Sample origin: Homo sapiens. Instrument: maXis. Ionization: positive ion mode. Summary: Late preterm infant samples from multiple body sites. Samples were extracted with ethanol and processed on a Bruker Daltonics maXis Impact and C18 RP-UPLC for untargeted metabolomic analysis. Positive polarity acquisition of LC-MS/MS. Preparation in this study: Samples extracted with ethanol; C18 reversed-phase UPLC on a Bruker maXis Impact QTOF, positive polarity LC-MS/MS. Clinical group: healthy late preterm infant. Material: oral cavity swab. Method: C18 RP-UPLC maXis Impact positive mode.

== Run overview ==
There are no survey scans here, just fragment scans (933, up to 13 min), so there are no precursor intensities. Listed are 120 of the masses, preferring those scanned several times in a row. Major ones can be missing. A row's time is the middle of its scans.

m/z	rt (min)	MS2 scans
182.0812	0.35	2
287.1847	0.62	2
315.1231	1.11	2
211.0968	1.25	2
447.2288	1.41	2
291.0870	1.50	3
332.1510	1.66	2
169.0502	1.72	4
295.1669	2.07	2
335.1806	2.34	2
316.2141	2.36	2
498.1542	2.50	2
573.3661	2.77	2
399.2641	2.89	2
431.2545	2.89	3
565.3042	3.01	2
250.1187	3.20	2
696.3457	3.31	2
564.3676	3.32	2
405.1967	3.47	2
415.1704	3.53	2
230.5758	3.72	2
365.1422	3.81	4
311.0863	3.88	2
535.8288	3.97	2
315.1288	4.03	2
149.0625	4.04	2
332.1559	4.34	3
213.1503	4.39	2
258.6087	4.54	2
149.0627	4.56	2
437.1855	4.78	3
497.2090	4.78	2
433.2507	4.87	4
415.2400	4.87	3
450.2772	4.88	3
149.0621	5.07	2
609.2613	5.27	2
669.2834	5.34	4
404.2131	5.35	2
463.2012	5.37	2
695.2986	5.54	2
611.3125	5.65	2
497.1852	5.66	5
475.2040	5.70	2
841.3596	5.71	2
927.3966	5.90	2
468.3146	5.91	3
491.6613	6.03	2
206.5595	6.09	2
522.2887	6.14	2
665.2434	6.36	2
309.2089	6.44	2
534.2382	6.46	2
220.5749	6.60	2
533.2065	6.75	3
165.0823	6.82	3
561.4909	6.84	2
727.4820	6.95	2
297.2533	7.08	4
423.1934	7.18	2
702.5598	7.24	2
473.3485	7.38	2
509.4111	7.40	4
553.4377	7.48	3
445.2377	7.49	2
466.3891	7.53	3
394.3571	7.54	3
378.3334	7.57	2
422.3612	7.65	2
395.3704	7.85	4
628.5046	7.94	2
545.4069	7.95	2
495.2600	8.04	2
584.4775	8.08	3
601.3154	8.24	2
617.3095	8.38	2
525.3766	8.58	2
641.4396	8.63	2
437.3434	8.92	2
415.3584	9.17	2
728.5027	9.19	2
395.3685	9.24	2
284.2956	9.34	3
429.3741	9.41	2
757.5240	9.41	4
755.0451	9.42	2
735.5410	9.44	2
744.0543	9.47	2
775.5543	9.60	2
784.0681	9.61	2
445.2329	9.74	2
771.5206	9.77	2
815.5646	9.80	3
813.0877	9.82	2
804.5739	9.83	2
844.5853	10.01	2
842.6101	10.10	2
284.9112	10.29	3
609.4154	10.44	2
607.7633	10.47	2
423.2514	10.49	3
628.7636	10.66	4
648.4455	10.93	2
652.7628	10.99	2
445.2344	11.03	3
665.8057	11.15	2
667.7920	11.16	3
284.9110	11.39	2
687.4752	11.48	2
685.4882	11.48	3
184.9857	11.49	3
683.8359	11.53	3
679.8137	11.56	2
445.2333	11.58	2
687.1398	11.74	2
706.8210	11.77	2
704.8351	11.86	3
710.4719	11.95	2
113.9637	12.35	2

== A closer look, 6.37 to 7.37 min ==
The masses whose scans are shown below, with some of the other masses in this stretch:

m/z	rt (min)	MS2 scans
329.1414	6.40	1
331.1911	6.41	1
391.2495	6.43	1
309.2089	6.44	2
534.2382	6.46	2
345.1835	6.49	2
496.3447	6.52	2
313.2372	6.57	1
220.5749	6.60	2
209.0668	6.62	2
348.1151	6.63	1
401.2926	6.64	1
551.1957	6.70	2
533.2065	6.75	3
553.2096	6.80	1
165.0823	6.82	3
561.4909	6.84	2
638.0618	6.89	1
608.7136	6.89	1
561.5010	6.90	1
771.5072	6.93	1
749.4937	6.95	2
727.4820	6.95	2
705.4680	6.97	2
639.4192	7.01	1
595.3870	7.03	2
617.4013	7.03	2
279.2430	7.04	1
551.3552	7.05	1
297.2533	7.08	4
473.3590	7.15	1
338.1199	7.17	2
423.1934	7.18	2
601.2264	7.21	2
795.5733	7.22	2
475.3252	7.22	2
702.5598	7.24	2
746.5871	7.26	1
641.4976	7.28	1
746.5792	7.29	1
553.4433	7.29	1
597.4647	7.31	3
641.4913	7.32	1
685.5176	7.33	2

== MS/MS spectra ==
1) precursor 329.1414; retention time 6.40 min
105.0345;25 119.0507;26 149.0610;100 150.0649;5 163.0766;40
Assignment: [M+H]+ of C19H20O5; best candidate, uncertain: 2-(2-benzoyloxyethoxy)ethyl 4-methylbenzoate, Cc1ccc(C(=O)OCCOCCOC(=O)c2ccccc2)cc1. (p = 0.61). Likely class: Benzene and substituted derivatives.
Chance of each structure for C19H20O5 [M+H]+:
2-(2-benzoyloxyethoxy)ethyl 4-methylbenzoate, Cc1ccc(C(=O)OCCOCCOC(=O)c2ccccc2)cc1, p=0.61
something else, p=0.39
Peak assignments:
m/z 105.0345 C7H5O+
m/z 119.0507 C8H7O+
m/z 149.0610 C9H9O2+ loss of C10H12O3
m/z 163.0766 C10H11O2+ loss of C9H10O3

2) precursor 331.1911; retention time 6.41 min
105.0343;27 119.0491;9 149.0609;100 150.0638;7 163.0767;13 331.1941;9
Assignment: [M+Na]+ of C18H28O4; best candidate, uncertain: 2-(2-heptoxyethoxy)ethyl benzoate, CCCCCCCOCCOCCOC(=O)c1ccccc1. (p = 0.58).
Chance of each structure for C18H28O4 [M+Na]+:
2-(2-heptoxyethoxy)ethyl benzoate, CCCCCCCOCCOCCOC(=O)c1ccccc1, p=0.58
something else, p=0.42
Peak assignments:
m/z 105.0343 C7H5O+
m/z 149.0609 C9H9O2+ loss of C9H19NaO2
m/z 163.0767 C10H11O2+ loss of C8H17NaO2

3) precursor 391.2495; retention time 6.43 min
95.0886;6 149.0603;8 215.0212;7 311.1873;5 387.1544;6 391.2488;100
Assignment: Best ion formula, uncertain: C23H35O5+. This scan alone may not settle the call.

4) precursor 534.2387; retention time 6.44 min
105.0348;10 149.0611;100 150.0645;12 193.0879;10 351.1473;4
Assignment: Likely formula C27H32O10 ([M+NH4]+, ion C27H36NO10+). (p = 0.84). Likely class: Benzene and substituted derivatives. This scan alone may not settle the call.
Chance of each structure for C27H32O10 [M+NH4]+:
O=C(CCCC(=O)OCCOCCOC(=O)c1ccccc1)OCCOCCOC(=O)c1ccccc1 (in silico), p=0.13
CC(CC(=O)OCCOCCOC(=O)c1ccccc1)C(=O)OCCOCCOC(=O)c1ccccc1 (in silico), p=0.03
something else, p=0.84
Peak assignments:
m/z 105.0348 C7H5O+
m/z 149.0611 C9H9O2+
m/z 193.0879 C11H13O3+
m/z 351.1473 C18H23O7+ loss of C9H13NO3

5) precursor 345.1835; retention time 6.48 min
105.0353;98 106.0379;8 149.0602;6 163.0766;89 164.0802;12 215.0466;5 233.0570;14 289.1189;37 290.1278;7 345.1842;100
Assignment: Likely formula C15H31O5P ([M+Na]+, ion C15H31NaO5P+). (p = 0.71). Likely class: Organic phosphonic acids and derivatives. This scan alone may not settle the call.
Chance of each structure for C15H31O5P [M+Na]+:
butyl 3-dibutoxyphosphorylpropanoate, CCCCOC(=O)CCP(=O)(OCCCC)OCCCC, p=0.33
butyl 2-dibutoxyphosphorylpropanoate, CCCCOC(=O)C(C)P(=O)(OCCCC)OCCCC, p=0.05
something else, p=0.62
Peak assignments:
m/z 105.0353 C7H5O+
m/z 149.0602 C9H9O2+
m/z 163.0766 C10H11O2+
m/z 215.0466 C7H13NaO4P+ loss of C8H18O
m/z 233.0570 C7H15NaO5P+ loss of C8H16
m/z 289.1189 C11H23NaO5P+ loss of C4H8
m/z 345.1842 C15H31NaO5P+ (precursor)

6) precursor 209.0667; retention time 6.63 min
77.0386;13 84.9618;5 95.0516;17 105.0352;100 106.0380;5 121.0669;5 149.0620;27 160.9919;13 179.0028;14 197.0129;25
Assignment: The ion at 105.0352 would be the monomer if this is a proton-bound dimer. Candidate ion formulas, none certain: C8H17O2S2+, score 0.10.

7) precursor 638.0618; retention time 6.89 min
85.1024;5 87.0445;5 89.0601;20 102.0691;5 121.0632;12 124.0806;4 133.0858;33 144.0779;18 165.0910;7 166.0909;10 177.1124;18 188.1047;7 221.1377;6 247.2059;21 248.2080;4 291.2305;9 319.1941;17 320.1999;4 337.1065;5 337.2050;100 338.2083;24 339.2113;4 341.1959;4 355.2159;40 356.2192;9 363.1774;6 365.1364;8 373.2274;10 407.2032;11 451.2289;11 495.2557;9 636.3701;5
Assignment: Fragments with one fitting formula: 89.0601 C4H9O2+, 87.0445 C4H7O2+.

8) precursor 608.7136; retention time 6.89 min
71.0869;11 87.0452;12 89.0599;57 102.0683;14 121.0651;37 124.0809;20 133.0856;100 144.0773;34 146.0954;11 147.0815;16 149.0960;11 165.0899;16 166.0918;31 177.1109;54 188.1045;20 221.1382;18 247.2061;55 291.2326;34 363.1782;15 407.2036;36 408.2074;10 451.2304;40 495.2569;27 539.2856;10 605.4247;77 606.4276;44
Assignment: Fragments with one fitting formula: 89.0599 C4H9O2+, 87.0452 C4H7O2+, 71.0869 C5H11+.

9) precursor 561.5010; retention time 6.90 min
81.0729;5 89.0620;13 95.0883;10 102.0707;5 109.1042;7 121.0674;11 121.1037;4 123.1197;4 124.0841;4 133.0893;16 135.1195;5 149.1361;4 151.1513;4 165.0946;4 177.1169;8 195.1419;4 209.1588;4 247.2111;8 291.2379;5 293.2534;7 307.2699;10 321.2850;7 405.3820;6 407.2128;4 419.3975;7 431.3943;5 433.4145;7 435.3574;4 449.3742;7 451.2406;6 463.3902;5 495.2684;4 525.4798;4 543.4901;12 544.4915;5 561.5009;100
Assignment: Neutral losses: H2O to 543.4901, 2 H2O to 525.4798.

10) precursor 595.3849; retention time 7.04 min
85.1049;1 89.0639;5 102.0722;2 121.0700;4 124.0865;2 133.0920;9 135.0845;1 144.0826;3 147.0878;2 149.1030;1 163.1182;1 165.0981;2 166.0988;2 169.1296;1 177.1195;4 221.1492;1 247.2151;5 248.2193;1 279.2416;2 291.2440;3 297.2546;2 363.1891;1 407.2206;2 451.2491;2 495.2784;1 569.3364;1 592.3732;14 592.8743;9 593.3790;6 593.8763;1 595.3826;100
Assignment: Best ion formula, uncertain: C31H56NaO9+. This scan alone may not settle the call.

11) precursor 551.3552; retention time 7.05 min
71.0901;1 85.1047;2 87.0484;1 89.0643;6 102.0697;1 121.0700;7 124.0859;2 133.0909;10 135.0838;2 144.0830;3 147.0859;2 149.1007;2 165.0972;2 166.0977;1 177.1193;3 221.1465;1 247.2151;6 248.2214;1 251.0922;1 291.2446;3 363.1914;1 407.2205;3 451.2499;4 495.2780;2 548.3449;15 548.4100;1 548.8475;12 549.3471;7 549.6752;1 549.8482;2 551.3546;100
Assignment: Best ion formula, uncertain: C29H52NaO8+. This ion alone may not settle the call.

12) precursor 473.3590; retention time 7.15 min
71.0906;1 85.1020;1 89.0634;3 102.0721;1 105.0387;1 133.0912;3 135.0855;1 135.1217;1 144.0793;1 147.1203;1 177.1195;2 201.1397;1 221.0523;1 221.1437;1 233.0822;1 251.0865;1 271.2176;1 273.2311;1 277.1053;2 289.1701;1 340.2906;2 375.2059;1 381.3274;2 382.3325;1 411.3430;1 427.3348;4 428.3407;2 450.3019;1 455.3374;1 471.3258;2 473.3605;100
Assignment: Best ion formula, uncertain: C30H49O4+. This scan alone may not settle the call.

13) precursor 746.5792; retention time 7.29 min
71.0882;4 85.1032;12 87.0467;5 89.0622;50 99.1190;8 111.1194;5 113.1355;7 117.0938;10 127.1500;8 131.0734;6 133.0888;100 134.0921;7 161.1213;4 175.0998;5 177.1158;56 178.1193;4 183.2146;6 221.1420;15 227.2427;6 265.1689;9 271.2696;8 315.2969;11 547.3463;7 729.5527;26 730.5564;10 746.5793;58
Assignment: Neutral losses: NH3 to 729.5527. Fragments with one fitting formula: 127.1500 C9H19+, 99.1190 C7H15+, 85.1032 C6H13+.

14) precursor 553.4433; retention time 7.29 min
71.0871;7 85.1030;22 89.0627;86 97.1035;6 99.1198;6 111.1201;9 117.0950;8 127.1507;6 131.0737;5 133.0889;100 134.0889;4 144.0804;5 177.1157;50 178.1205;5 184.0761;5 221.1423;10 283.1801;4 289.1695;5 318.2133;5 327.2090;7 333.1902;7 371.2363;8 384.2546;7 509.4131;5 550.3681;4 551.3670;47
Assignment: Best ion formula, uncertain: C28H61N2O8+. This ion alone may not settle the call. (p = 0.89).
Peak assignments:
m/z 71.0871 C5H11+
m/z 85.1030 C6H13+
m/z 97.1035 C7H13+
m/z 144.0804 C10H10N+
m/z 184.0761 C12H10NO+
m/z 371.2363 C15H35N2O8+ loss of C13H26
m/z 509.4131 C26H57N2O7+ loss of C2H4O

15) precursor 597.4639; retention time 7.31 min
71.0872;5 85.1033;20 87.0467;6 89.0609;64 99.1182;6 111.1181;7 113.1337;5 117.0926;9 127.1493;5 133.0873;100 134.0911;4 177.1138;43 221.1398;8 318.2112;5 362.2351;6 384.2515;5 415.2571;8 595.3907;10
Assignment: Likely formula C31H64O10 ([M+H]+, ion C31H65O10+). This scan alone may not settle the call. (p = 0.76).
Chance of each structure for C31H64O10 [M+H]+:
CCCCCCCCCCCCCOCCOCCOCCOCCOCCOCCOCCOCCOCCO, p=0.19
CC(C)CCCCCCCCCCOCCOCCOCCOCCOCCOCCOCCOCCOCCO, p=0.03
something else, p=0.78
Peak assignments:
m/z 71.0872 C5H11+
m/z 85.1033 C6H13+
m/z 89.0609 C4H9O2+
m/z 99.1182 C7H15+
m/z 111.1181 C8H15+
m/z 113.1337 C8H17+
m/z 117.0926 C6H13O2+
m/z 127.1493 C9H19+
m/z 133.0873 C6H13O3+
m/z 177.1138 C8H17O4+
m/z 221.1398 C10H21O5+
m/z 415.2571 C18H39O10+ loss of C13H26

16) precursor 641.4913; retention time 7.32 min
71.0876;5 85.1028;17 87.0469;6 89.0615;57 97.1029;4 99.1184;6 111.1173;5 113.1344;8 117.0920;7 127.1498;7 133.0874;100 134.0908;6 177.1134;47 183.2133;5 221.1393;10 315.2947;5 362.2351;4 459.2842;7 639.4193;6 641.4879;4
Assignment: Tentatively C13-Alcohol-10-ethoxylate, CCCCCCCCCCCCCOCCOCCOCCOCCOCCOCCOCCOCCOCCOCCO or a related isomer (C33H68O11, [M+H]+). (p = 0.51). Likely class: Organooxygen compounds.
Chance of each structure for C33H68O11 [M+H]+:
C13-Alcohol-10-ethoxylate, CCCCCCCCCCCCCOCCOCCOCCOCCOCCOCCOCCOCCOCCOCCO, p=0.34
CC(C)CCCCCCCCCCOCCOCCOCCOCCOCCOCCOCCOCCOCCOCCO, p=0.03
something else, p=0.63
Peak assignments:
m/z 71.0876 C5H11+
m/z 85.1028 C6H13+
m/z 89.0615 C4H9O2+
m/z 97.1029 C7H13+
m/z 99.1184 C7H15+
m/z 111.1173 C8H15+
m/z 113.1344 C8H17+
m/z 117.0920 C6H13O2+
m/z 127.1498 C9H19+
m/z 133.0874 C6H13O3+
m/z 177.1134 C8H17O4+
m/z 183.2133 C13H27+
m/z 221.1393 C10H21O5+
m/z 459.2842 C20H43O11+ loss of C13H26
m/z 641.4879 C33H69O11+ (precursor)

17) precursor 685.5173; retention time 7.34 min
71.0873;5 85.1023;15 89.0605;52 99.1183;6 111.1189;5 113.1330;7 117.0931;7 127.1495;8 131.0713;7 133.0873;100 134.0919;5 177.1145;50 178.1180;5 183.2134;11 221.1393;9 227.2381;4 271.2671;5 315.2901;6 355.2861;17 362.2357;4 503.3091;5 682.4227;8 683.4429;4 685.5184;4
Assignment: Tentatively CCCCCCCCCCCCCOCCOCCOCCOCCOCCOCCOCCOCCOCCOCCOCCO or a related isomer (C35H72O12, [M+H]+). (p = 0.50). Likely class: Organooxygen compounds.
Chance of each structure for C35H72O12 [M+H]+:
CCCCCCCCCCCCCOCCOCCOCCOCCOCCOCCOCCOCCOCCOCCOCCO, p=0.42
CC(C)CCCCCCCCCCOCCOCCOCCOCCOCCOCCOCCOCCOCCOCCOCCO, p=0.05
something else, p=0.53
Peak assignments:
m/z 71.0873 C5H11+
m/z 85.1023 C6H13+
m/z 89.0605 C4H9O2+
m/z 99.1183 C7H15+
m/z 111.1189 C8H15+
m/z 113.1330 C8H17+
m/z 117.0931 C6H13O2+
m/z 127.1495 C9H19+
m/z 131.0713 C6H11O3+
m/z 133.0873 C6H13O3+
m/z 177.1145 C8H17O4+
m/z 183.2134 C13H27+
m/z 221.1393 C10H21O5+
m/z 227.2381 C15H31O+
m/z 271.2671 C17H35O2+
m/z 315.2901 C19H39O3+
m/z 355.2861 C21H39O4+
m/z 503.3091 C22H47O12+ loss of C13H26
m/z 685.5184 C35H73O12+ (precursor)

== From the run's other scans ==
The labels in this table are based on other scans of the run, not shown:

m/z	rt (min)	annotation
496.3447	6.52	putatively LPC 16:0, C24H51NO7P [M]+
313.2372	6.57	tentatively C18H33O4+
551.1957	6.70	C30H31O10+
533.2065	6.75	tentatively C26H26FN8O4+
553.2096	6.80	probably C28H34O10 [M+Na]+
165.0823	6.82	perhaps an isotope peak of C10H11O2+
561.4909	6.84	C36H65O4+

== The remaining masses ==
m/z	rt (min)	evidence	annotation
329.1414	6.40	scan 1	tentatively 2-(2-benzoyloxyethoxy)ethyl 4-methylbenzoate, C19H20O5 [M+H]+, usually a lab contaminant
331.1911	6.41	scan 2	tentatively 2-(2-heptoxyethoxy)ethyl benzoate, C18H28O4 [M+Na]+, usually a lab contaminant
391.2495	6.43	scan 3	tentatively C23H35O5+
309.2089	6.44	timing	probably [M+H]+ of the molecule that gives 331.1911 (tentatively 2-(2-heptoxyethoxy)ethyl benzoate), usually a lab contaminant
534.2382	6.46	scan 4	probably C27H32O10 [M+NH4]+
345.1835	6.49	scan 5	probably C15H31O5P [M+Na]+
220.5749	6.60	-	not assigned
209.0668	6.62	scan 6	not assigned
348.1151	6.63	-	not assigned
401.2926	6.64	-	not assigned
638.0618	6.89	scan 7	not assigned
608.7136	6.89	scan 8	not assigned
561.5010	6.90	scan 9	not assigned
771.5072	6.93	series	probably an ethoxylated polymer, in a series with steps of C2H4O
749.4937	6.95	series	probably an ethoxylated polymer, in a series with steps of C2H4O
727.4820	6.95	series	probably an ethoxylated polymer, in a series with steps of C2H4O
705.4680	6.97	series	probably an ethoxylated polymer, in a series with steps of C2H4O
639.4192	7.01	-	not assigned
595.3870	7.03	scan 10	tentatively C31H56NaO9+
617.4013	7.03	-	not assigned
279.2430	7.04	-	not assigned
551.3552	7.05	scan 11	tentatively C29H52NaO8+
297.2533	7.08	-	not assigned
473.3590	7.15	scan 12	tentatively C30H49O4+
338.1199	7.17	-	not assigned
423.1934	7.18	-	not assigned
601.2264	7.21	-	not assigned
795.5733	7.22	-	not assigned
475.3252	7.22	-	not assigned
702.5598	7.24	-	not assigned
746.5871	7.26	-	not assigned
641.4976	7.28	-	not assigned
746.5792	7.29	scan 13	not assigned
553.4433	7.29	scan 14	tentatively C28H61N2O8+
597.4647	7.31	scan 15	probably C31H64O10 [M+H]+
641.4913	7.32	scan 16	tentatively C13-Alcohol-10-ethoxylate or an isomer, C33H68O11 [M+H]+, usually a lab contaminant
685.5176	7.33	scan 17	tentatively CCCCCCCCCCCCCOCCOCCOCCOCCOCCOCCOCCOCCOCCOCCOCCO or an isomer, C35H72O12 [M+H]+, usually a lab contaminant

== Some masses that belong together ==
- At 6.41 min, 2 masses probably come from one molecule, tentatively 2-(2-heptoxyethoxy)ethyl benzoate (C18H28O4), usually a lab contaminant: 331.1911 [M+Na]+ and 309.2089 [M+H]+.